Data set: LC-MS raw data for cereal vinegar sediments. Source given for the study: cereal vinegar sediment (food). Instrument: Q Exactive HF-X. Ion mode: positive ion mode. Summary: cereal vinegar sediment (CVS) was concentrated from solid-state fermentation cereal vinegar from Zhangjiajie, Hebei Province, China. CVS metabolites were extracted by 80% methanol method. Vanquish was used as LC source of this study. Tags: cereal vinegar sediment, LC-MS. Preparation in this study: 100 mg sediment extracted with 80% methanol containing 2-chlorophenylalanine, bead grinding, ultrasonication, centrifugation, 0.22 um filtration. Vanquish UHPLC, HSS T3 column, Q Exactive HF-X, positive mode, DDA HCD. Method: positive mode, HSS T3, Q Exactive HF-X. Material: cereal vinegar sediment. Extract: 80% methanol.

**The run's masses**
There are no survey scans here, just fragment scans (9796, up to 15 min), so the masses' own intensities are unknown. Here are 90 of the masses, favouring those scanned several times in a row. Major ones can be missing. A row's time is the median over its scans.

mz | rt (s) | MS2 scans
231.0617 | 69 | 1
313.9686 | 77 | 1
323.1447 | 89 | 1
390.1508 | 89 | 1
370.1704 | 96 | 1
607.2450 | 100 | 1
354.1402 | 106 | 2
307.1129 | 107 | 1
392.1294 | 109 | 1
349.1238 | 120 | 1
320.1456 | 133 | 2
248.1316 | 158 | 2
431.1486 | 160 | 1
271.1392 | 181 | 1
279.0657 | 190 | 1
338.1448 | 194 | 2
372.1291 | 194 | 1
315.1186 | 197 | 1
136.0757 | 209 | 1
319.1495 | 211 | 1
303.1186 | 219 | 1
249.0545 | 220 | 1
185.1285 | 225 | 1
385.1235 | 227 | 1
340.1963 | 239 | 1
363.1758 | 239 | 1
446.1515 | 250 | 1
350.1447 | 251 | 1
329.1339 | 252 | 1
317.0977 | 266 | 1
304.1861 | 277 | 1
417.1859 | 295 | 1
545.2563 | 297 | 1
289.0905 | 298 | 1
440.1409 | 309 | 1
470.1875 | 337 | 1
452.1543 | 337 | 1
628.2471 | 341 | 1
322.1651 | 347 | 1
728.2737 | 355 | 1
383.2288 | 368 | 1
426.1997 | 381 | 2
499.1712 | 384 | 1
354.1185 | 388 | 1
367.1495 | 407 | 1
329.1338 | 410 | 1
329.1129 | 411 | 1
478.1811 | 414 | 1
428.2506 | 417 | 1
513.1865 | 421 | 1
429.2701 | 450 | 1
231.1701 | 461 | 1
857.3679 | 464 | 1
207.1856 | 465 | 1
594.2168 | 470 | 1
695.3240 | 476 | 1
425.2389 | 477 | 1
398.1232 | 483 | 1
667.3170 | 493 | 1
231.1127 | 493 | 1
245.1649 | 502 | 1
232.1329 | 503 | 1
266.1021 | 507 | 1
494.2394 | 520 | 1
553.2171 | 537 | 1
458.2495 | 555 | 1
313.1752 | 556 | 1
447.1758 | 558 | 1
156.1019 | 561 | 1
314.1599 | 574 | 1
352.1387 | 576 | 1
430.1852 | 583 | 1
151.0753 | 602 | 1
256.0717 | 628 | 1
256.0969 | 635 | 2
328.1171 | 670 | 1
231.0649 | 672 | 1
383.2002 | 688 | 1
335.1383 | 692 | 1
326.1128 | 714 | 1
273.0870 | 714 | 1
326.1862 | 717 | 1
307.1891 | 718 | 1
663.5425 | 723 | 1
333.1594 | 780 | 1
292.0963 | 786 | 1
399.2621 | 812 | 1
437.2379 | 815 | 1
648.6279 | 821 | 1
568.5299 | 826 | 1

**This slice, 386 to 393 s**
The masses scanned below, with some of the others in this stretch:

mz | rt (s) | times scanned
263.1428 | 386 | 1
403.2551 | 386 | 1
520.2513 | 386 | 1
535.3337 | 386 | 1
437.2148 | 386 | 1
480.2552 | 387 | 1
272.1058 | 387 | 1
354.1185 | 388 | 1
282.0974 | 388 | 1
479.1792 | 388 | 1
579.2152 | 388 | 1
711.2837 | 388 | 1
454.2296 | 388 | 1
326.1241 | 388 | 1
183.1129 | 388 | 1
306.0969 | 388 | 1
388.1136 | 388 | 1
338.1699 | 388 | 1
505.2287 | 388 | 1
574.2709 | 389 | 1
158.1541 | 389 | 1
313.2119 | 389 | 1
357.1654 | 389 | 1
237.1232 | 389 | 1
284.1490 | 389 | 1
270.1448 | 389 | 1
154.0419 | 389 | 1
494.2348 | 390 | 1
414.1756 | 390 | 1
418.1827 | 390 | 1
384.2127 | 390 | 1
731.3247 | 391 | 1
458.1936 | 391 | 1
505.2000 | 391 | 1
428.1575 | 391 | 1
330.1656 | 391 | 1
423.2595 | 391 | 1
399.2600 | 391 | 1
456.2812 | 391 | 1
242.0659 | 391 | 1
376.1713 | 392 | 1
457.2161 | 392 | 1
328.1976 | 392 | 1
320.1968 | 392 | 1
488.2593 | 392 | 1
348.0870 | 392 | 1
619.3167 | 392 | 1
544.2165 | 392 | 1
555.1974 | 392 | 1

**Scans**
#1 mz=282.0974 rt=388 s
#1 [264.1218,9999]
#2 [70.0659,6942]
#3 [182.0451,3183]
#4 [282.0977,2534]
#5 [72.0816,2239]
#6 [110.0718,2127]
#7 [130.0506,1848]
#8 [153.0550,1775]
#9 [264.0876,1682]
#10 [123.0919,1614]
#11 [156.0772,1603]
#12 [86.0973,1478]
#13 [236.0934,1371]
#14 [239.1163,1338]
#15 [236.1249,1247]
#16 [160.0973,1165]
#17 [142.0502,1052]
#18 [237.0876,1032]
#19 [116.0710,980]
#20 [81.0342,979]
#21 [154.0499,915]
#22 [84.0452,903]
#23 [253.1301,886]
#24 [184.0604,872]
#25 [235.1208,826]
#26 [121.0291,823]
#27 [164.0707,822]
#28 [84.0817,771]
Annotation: Ion C13H16NO6+, likely [M+H]+ of C13H15NO6; structure open.
Peak assignments: 70.0659 C4H8N+; 72.0816 C4H10N+; 81.0342 C5H5O+; 84.0452 C4H6NO+; 84.0817 C5H10N+; 86.0973 C5H12N+; 116.0710 C5H10NO2+; 121.0291 C7H5O2+; 130.0506 C5H8NO3+; 142.0502 C6H8NO3+; 153.0550 C8H9O3+; 154.0499 C7H8NO3+; 164.0707 C9H10NO2+; 182.0451 C8H8NO4+; 184.0604 C8H10NO4+ (loss of C5H6O2); 236.0934 C12H14NO4+ (loss of CH2O2); 264.0876 C13H14NO5+ (loss of H2O); 282.0977 precursor

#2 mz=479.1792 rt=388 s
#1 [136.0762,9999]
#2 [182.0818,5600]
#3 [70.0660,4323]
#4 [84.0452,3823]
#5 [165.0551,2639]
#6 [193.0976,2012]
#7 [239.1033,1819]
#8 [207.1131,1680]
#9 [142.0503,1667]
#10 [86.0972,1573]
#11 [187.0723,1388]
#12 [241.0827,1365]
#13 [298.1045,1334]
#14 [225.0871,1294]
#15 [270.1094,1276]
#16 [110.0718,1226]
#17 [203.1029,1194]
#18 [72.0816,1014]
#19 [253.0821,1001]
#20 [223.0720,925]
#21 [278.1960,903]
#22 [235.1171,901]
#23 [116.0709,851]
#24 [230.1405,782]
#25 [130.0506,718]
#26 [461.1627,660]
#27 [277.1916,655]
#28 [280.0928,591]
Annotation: Fragments with one fitting formula: 142.0503 C6H8NO3+, 136.0762 C8H10NO+, 130.0506 C5H8NO3+, 116.0709 C5H10NO2+, 110.0718 C5H8N3+, 86.0972 C5H12N+, 84.0452 C4H6NO+, 72.0816 C4H10N+, 70.0660 C4H8N+. Formula: undetermined. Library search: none.

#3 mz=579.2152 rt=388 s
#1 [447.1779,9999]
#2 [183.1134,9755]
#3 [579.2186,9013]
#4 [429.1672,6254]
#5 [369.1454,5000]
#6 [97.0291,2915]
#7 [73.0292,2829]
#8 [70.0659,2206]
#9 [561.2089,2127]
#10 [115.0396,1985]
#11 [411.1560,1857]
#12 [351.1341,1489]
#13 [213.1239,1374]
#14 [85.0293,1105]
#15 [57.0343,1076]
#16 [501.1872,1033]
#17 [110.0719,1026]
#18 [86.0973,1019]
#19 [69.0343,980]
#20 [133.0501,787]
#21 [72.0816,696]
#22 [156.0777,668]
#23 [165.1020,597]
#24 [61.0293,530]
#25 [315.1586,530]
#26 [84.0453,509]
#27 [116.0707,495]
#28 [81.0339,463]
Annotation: Losses from the precursor: H2O to 561.2089. Fragments with one fitting formula: 156.0777 C6H10N3O2+, 133.0501 C5H9O4+, 115.0396 C5H7O3+, 110.0719 C5H8N3+, 97.0291 C5H5O2+, 86.0973 C5H12N+, 85.0293 C4H5O2+, 84.0453 C4H6NO+, 73.0292 C3H5O2+, 72.0816 C4H10N+, 70.0659 C4H8N+, 69.0343 C4H5O+, 61.0293 C2H5O2+, 57.0343 C3H5O+. Formula: undetermined. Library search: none.

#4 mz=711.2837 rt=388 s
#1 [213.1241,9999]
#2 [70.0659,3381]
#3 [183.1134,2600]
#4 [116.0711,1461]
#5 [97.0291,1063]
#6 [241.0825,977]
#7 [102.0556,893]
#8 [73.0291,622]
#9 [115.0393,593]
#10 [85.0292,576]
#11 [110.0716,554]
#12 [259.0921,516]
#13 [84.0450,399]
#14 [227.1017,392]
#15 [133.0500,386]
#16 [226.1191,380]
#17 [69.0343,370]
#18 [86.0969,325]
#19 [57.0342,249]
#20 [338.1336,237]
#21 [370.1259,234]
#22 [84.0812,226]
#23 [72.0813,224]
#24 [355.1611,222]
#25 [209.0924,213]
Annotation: Fragments with one fitting formula: 116.0711 C5H10NO2+, 115.0393 C5H7O3+, 110.0716 C5H8N3+, 102.0556 C4H8NO2+, 97.0291 C5H5O2+, 85.0292 C4H5O2+, 73.0291 C3H5O2+, 70.0659 C4H8N+. Formula: undetermined. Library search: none.

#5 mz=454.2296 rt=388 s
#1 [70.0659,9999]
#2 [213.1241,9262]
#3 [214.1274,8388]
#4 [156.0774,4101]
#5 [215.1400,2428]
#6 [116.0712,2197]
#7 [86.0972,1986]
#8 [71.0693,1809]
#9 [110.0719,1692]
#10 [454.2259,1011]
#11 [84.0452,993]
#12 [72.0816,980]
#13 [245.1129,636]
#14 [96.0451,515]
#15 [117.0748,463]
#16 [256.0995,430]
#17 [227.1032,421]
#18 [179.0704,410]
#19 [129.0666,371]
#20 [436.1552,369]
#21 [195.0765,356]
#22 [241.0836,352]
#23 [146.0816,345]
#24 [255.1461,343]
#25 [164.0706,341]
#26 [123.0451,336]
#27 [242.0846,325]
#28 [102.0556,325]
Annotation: Fragments with one fitting formula: 156.0774 C6H10N3O2+, 116.0712 C5H10NO2+, 110.0719 C5H8N3+, 96.0451 C5H6NO+, 86.0972 C5H12N+, 84.0452 C4H6NO+, 72.0816 C4H10N+, 70.0659 C4H8N+. Formula: undetermined. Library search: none.

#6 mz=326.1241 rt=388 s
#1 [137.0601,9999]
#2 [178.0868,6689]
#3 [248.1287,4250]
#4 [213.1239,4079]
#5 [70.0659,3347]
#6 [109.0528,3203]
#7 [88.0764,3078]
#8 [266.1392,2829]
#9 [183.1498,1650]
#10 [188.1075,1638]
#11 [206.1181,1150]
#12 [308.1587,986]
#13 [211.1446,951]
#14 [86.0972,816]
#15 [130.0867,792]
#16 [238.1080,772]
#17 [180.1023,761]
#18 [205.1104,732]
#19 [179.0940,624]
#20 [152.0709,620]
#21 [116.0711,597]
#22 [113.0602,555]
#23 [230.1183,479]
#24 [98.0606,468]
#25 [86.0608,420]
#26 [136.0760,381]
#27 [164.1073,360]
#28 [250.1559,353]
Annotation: Ion formula probably C15H20NO7+.
Peak assignments: 70.0659 C4H8N+; 86.0608 C4H8NO+; 86.0972 C5H12N+; 88.0764 C4H10NO+; 98.0606 C5H8NO+; 109.0528 C6H7NO+•; 113.0602 C6H9O2+; 116.0711 C5H10NO2+; 130.0867 C6H12NO2+; 137.0601 C8H9O2+; 152.0709 C8H10NO2+; 178.0868 C10H12NO2+; 180.1023 C10H14NO2+; 188.1075 C12H14NO+; 206.1181 C12H16NO2+; 230.1183 C14H16NO2+ (loss of CH4O5); 238.1080 C12H16NO4+ (loss of C3H4O3); 248.1287 C14H18NO3+ (loss of CH2O4)

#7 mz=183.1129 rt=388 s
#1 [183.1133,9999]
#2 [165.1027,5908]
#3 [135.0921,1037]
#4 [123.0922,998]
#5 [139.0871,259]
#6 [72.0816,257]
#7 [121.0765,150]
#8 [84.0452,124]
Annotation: The ion is C9H15N2O2+.
Peak assignments: 72.0816 C4H10N+; 123.0922 C7H11N2+ (loss of C2H4O2); 135.0921 C8H11N2+ (loss of CH4O2); 139.0871 C7H11N2O+ (loss of C2H4O); 165.1027 C9H13N2O+ (loss of H2O); 183.1133 precursor

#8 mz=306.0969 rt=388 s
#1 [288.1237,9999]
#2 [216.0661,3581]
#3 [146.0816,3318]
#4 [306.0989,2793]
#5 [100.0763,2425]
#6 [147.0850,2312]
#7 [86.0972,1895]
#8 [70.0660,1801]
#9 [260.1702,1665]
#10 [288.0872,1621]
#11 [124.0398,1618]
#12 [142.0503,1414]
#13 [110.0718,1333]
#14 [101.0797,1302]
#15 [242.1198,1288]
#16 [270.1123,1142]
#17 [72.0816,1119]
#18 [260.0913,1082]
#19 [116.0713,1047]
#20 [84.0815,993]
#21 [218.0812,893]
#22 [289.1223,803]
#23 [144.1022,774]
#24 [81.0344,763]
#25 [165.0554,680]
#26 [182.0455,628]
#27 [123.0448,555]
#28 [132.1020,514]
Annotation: Losses from the precursor: H2O to 288.0872. Fragments with one fitting formula: 146.0816 C6H12NO3+, 142.0503 C6H8NO3+, 124.0398 C6H6NO2+, 123.0448 C7H7O2+, 116.0713 C5H10NO2+, 110.0718 C5H8N3+, 100.0763 C5H10NO+, 86.0972 C5H12N+, 84.0815 C5H10N+, 81.0344 C5H5O+, 72.0816 C4H10N+, 70.0660 C4H8N+. Formula: undetermined. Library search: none.

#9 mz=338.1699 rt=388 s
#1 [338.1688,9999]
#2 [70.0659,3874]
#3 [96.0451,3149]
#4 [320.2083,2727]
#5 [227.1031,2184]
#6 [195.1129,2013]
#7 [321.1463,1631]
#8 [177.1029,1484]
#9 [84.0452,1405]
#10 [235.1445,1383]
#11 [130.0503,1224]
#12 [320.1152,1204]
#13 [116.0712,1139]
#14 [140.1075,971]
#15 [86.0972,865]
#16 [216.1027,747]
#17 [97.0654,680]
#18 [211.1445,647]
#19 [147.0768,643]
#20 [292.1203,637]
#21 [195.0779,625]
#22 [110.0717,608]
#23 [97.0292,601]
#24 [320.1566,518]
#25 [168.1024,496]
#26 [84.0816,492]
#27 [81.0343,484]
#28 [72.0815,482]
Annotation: Fragments with one fitting formula: 147.0768 C5H11N2O3+, 140.1075 C8H14NO+, 130.0503 C5H8NO3+, 116.0712 C5H10NO2+, 110.0717 C5H8N3+, 97.0654 C6H9O+, 97.0292 C5H5O2+, 96.0451 C5H6NO+, 86.0972 C5H12N+, 84.0816 C5H10N+, 84.0452 C4H6NO+, 81.0343 C5H5O+, 72.0815 C4H10N+, 70.0659 C4H8N+. Formula: undetermined. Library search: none.

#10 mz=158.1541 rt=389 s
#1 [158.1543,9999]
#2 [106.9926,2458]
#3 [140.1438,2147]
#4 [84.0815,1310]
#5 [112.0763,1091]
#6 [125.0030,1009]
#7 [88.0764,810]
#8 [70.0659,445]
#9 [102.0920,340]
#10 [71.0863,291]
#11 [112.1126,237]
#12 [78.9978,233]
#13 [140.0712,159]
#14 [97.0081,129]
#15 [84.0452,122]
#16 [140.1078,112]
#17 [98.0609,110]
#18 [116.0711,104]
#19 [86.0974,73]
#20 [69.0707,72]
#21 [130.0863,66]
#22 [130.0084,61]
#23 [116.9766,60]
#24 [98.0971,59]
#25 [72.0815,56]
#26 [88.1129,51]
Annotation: Ion C9H20NO+, likely [M+H]+ of C9H19NO; structure open.
Peak assignments: 70.0659 C4H8N+ (loss of C5H12O); 71.0863 C5H11+ (loss of C4H9NO); 84.0815 C5H10N+ (loss of C4H10O); 88.0764 C4H10NO+ (loss of C5H10); 102.0920 C5H12NO+ (loss of C4H8); 112.1126 C7H14N+ (loss of C2H6O); 140.1438 C9H18N+ (loss of H2O); 158.1543 precursor

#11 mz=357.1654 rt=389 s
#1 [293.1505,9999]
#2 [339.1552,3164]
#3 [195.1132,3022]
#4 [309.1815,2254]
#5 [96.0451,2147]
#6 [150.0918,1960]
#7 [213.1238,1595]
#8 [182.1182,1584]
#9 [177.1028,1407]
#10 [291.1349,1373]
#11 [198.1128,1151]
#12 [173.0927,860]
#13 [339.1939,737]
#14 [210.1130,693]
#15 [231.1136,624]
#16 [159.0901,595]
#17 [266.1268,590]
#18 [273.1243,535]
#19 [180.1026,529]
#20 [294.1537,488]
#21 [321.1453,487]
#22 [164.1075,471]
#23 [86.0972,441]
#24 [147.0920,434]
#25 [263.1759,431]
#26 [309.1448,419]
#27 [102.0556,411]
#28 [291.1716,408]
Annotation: The ion is C16H25N2O7+.
Peak assignments: 86.0972 C5H12N+; 96.0451 C5H6NO+; 102.0556 C4H8NO2+; 147.0920 C9H11N2+; 150.0918 C9H12NO+; 164.1075 C10H14NO+; 173.0927 C7H13N2O3+; 177.1028 C10H13N2O+; 180.1026 C10H14NO2+; 182.1182 C10H16NO2+; 195.1132 C10H15N2O2+; 198.1128 C10H16NO3+; 210.1130 C11H16NO3+; 213.1238 C10H17N2O3+; 231.1136 C13H15N2O2+; 273.1243 C15H17N2O3+; 291.1349 C15H19N2O4+; 293.1505 C15H21N2O4+ (loss of CH2O2 + H2O); 309.1448 C15H21N2O5+ (loss of CH4O2); 321.1453 C16H21N2O5+ (loss of 2 H2O); 339.1552 C16H23N2O6+ (loss of H2O)

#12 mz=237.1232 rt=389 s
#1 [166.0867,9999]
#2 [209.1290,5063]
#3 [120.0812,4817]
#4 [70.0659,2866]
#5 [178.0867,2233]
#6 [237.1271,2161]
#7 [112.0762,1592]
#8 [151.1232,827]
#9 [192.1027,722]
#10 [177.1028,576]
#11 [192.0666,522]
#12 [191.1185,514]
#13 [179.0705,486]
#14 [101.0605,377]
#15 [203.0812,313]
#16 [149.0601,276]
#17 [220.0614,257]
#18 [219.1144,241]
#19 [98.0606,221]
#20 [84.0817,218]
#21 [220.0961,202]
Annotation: The ion is C12H17N2O3+. Class: Carboxylic acids and derivatives.
Peak assignments: 70.0659 C4H8N+; 112.0762 C6H10NO+; 120.0812 C8H10N+; 151.1232 C9H15N2+ (loss of C3H2O3); 166.0867 C9H12NO2+ (loss of C3H5NO); 177.1028 C10H13N2O+ (loss of C2H4O2); 178.0867 C10H12NO2+ (loss of C2H5NO); 179.0705 C10H11O3+ (loss of C2H6N2); 191.1185 C11H15N2O+ (loss of CH2O2); 192.0666 C10H10NO3+ (loss of C2H7N); 192.1027 C11H14NO2+ (loss of CH3NO); 209.1290 C11H17N2O2+ (loss of CO); 237.1271 precursor

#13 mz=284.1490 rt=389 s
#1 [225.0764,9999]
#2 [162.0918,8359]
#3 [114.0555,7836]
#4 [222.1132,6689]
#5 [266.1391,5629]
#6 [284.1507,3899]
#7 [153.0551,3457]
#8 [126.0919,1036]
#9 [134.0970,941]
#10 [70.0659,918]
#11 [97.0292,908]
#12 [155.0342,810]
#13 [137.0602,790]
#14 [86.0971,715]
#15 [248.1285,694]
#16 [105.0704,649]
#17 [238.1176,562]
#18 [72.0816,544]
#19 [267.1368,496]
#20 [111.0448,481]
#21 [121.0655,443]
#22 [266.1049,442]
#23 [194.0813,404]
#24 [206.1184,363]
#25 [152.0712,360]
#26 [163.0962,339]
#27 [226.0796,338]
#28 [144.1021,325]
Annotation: The ion is C14H22NO5+.
Peak assignments: 70.0659 C4H8N+; 72.0816 C4H10N+; 86.0971 C5H12N+; 97.0292 C5H5O2+; 105.0704 C8H9+; 111.0448 C6H7O2+; 114.0555 C5H8NO2+; 121.0655 C8H9O+; 126.0919 C7H12NO+; 134.0970 C9H12N+; 137.0602 C8H9O2+; 153.0551 C8H9O3+; 155.0342 C7H7O4+; 162.0918 C10H12NO+; 194.0813 C10H12NO3+ (loss of C4H10O2); 222.1132 C12H16NO3+ (loss of C2H6O2); 225.0764 C11H13O5+ (loss of C3H9N); 248.1285 C14H18NO3+ (loss of 2 H2O); 266.1391 C14H20NO4+ (loss of H2O); 284.1507 precursor

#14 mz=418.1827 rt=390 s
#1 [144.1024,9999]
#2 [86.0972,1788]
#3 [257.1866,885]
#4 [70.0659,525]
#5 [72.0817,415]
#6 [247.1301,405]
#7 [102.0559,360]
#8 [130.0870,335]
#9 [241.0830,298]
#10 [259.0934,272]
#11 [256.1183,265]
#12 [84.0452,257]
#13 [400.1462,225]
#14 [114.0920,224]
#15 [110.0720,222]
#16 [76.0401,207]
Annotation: Fragments with one fitting formula: 144.1024 C7H14NO2+, 86.0972 C5H12N+, 70.0659 C4H8N+. Tentative formulas, best first: C18H32N3O4S2+ 0.17. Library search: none.

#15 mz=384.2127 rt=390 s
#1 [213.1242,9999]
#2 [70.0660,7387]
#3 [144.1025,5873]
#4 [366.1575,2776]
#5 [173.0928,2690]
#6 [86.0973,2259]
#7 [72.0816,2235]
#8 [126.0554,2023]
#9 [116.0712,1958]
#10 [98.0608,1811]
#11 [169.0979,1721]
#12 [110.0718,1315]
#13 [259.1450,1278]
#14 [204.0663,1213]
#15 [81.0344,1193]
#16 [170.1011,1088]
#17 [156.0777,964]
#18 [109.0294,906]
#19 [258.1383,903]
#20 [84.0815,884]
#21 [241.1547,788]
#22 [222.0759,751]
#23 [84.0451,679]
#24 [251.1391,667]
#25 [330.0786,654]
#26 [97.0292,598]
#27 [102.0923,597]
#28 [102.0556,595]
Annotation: Ion C18H30N3O6+, likely [M+H]+ of C18H29N3O6; structure open.
Peak assignments: 70.0660 C4H8N+; 72.0816 C4H10N+; 81.0344 C5H5O+; 84.0451 C4H6NO+; 84.0815 C5H10N+; 86.0973 C5H12N+; 97.0292 C5H5O2+; 98.0608 C5H8NO+; 102.0556 C4H8NO2+; 102.0923 C5H12NO+; 109.0294 C6H5O2+; 110.0718 C5H8N3+; 116.0712 C5H10NO2+; 126.0554 C6H8NO2+; 144.1025 C7H14NO2+; 156.0777 C6H10N3O2+; 169.0979 C8H13N2O2+; 173.0928 C7H13N2O3+; 204.0663 C11H10NO3+; 213.1242 C10H17N2O3+; 259.1450 C15H19N2O2+
Candidates for C18H29N3O6 [M+H]+, with the chance of each: 10% CC(O)C(=O)NC(C(=O)N1CCCC1C(=O)N1CCCC1C(=O)O)C(C)C (in silico); 90% other

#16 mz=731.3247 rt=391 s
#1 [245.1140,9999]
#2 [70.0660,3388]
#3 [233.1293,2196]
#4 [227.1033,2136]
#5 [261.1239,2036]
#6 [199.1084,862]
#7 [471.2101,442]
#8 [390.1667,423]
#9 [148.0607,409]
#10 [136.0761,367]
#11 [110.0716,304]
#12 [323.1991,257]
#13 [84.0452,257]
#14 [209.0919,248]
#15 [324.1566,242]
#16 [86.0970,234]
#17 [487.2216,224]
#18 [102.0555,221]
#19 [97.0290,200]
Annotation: Ion C34H47N6O12+, likely [M+H]+ of C34H46N6O12; structure open. Class: Polypeptides.
Peak assignments: 70.0660 C4H8N+; 148.0607 C5H10NO4+; 199.1084 C9H15N2O3+; 227.1033 C10H15N2O4+; 233.1293 C13H17N2O2+; 245.1140 C10H17N2O5+; 261.1239 C14H17N2O3+; 390.1667 C19H24N3O6+; 471.2101 C20H31N4O9+

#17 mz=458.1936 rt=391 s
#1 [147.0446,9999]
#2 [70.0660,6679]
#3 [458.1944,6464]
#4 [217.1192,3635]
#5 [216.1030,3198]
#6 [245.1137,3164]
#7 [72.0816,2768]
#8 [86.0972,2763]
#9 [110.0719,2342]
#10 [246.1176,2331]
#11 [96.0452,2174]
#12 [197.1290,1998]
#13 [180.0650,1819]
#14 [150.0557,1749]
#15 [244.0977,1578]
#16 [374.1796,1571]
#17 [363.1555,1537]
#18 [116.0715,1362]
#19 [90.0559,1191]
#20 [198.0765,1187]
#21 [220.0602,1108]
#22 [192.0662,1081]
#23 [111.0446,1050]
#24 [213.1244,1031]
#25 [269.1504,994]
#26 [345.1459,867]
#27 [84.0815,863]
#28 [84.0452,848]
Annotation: Ion formula probably C23H28N3O7+.
Peak assignments: 70.0660 C4H8N+; 72.0816 C4H10N+; 84.0452 C4H6NO+; 84.0815 C5H10N+; 86.0972 C5H12N+; 90.0559 C3H8NO2+; 96.0452 C5H6NO+; 110.0719 C5H8N3+; 111.0446 C6H7O2+; 116.0715 C5H10NO2+; 147.0446 C9H7O2+; 150.0557 C8H8NO2+; 192.0662 C10H10NO3+; 197.1290 C10H17N2O2+; 198.0765 C9H12NO4+; 213.1244 C10H17N2O3+; 216.1030 C13H14NO2+; 217.1192 C9H17N2O4+; 244.0977 C14H14NO3+; 245.1137 C10H17N2O5+; 269.1504 C13H21N2O4+; 345.1459 C18H21N2O5+; 363.1555 C18H23N2O6+ (loss of C5H5NO); 458.1944 precursor

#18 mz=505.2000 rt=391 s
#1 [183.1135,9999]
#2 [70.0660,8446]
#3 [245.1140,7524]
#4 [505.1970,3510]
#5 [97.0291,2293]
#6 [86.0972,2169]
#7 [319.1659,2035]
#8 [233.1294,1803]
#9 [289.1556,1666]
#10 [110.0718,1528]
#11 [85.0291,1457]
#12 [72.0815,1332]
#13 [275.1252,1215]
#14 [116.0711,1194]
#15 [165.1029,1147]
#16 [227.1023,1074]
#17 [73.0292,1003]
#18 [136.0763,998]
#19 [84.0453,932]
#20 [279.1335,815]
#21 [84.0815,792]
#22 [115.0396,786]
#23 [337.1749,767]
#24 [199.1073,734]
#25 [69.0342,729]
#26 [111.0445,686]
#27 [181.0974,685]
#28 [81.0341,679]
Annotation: Fragments with one fitting formula: 165.1029 C9H13N2O+, 136.0763 C8H10NO+, 116.0711 C5H10NO2+, 115.0396 C5H7O3+, 111.0445 C6H7O2+, 110.0718 C5H8N3+, 97.0291 C5H5O2+, 86.0972 C5H12N+, 85.0291 C4H5O2+, 84.0815 C5H10N+, 84.0453 C4H6NO+, 81.0341 C5H5O+, 73.0292 C3H5O2+, 72.0815 C4H10N+, 70.0660 C4H8N+, 69.0342 C4H5O+. Tentative formulas, best first: C25H33N2O7S+ 0.29. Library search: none.

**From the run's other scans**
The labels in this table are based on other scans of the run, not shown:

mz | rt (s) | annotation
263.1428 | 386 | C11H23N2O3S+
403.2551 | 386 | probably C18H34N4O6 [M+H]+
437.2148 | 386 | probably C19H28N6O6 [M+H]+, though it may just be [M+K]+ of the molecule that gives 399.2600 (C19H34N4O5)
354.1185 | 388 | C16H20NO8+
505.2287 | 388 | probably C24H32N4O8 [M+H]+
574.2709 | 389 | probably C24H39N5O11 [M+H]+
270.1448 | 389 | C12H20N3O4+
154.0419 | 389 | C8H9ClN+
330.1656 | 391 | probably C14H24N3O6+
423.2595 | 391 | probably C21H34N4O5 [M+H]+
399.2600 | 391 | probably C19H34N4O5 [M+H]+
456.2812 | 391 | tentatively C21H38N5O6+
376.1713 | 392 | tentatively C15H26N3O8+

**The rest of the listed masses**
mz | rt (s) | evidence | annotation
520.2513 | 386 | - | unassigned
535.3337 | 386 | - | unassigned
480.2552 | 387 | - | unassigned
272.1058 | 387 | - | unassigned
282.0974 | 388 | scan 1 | probably C13H15NO6 [M+H]+
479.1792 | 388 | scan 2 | unassigned
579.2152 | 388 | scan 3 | unassigned
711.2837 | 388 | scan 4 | unassigned
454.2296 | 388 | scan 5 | unassigned
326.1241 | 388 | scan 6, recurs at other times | tentatively C15H20NO7+ (perhaps background, or a peak's tail)
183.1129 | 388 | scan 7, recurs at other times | C9H15N2O2+ (perhaps background, or a peak's tail)
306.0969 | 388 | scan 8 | unassigned
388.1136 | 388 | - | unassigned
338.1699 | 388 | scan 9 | unassigned
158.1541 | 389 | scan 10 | probably C9H19NO [M+H]+
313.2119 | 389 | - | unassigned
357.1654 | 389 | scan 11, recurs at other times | C16H25N2O7+ (perhaps background, or a peak's tail)
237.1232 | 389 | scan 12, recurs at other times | C12H17N2O3+ (perhaps background, or a peak's tail)
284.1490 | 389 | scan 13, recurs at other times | C14H22NO5+ (perhaps background, or a peak's tail)
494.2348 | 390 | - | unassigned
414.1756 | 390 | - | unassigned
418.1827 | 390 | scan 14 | unassigned
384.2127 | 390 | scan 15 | probably C18H29N3O6 [M+H]+
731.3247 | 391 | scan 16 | probably C34H46N6O12 [M+H]+
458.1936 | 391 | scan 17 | tentatively C23H28N3O7+
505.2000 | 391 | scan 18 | unassigned
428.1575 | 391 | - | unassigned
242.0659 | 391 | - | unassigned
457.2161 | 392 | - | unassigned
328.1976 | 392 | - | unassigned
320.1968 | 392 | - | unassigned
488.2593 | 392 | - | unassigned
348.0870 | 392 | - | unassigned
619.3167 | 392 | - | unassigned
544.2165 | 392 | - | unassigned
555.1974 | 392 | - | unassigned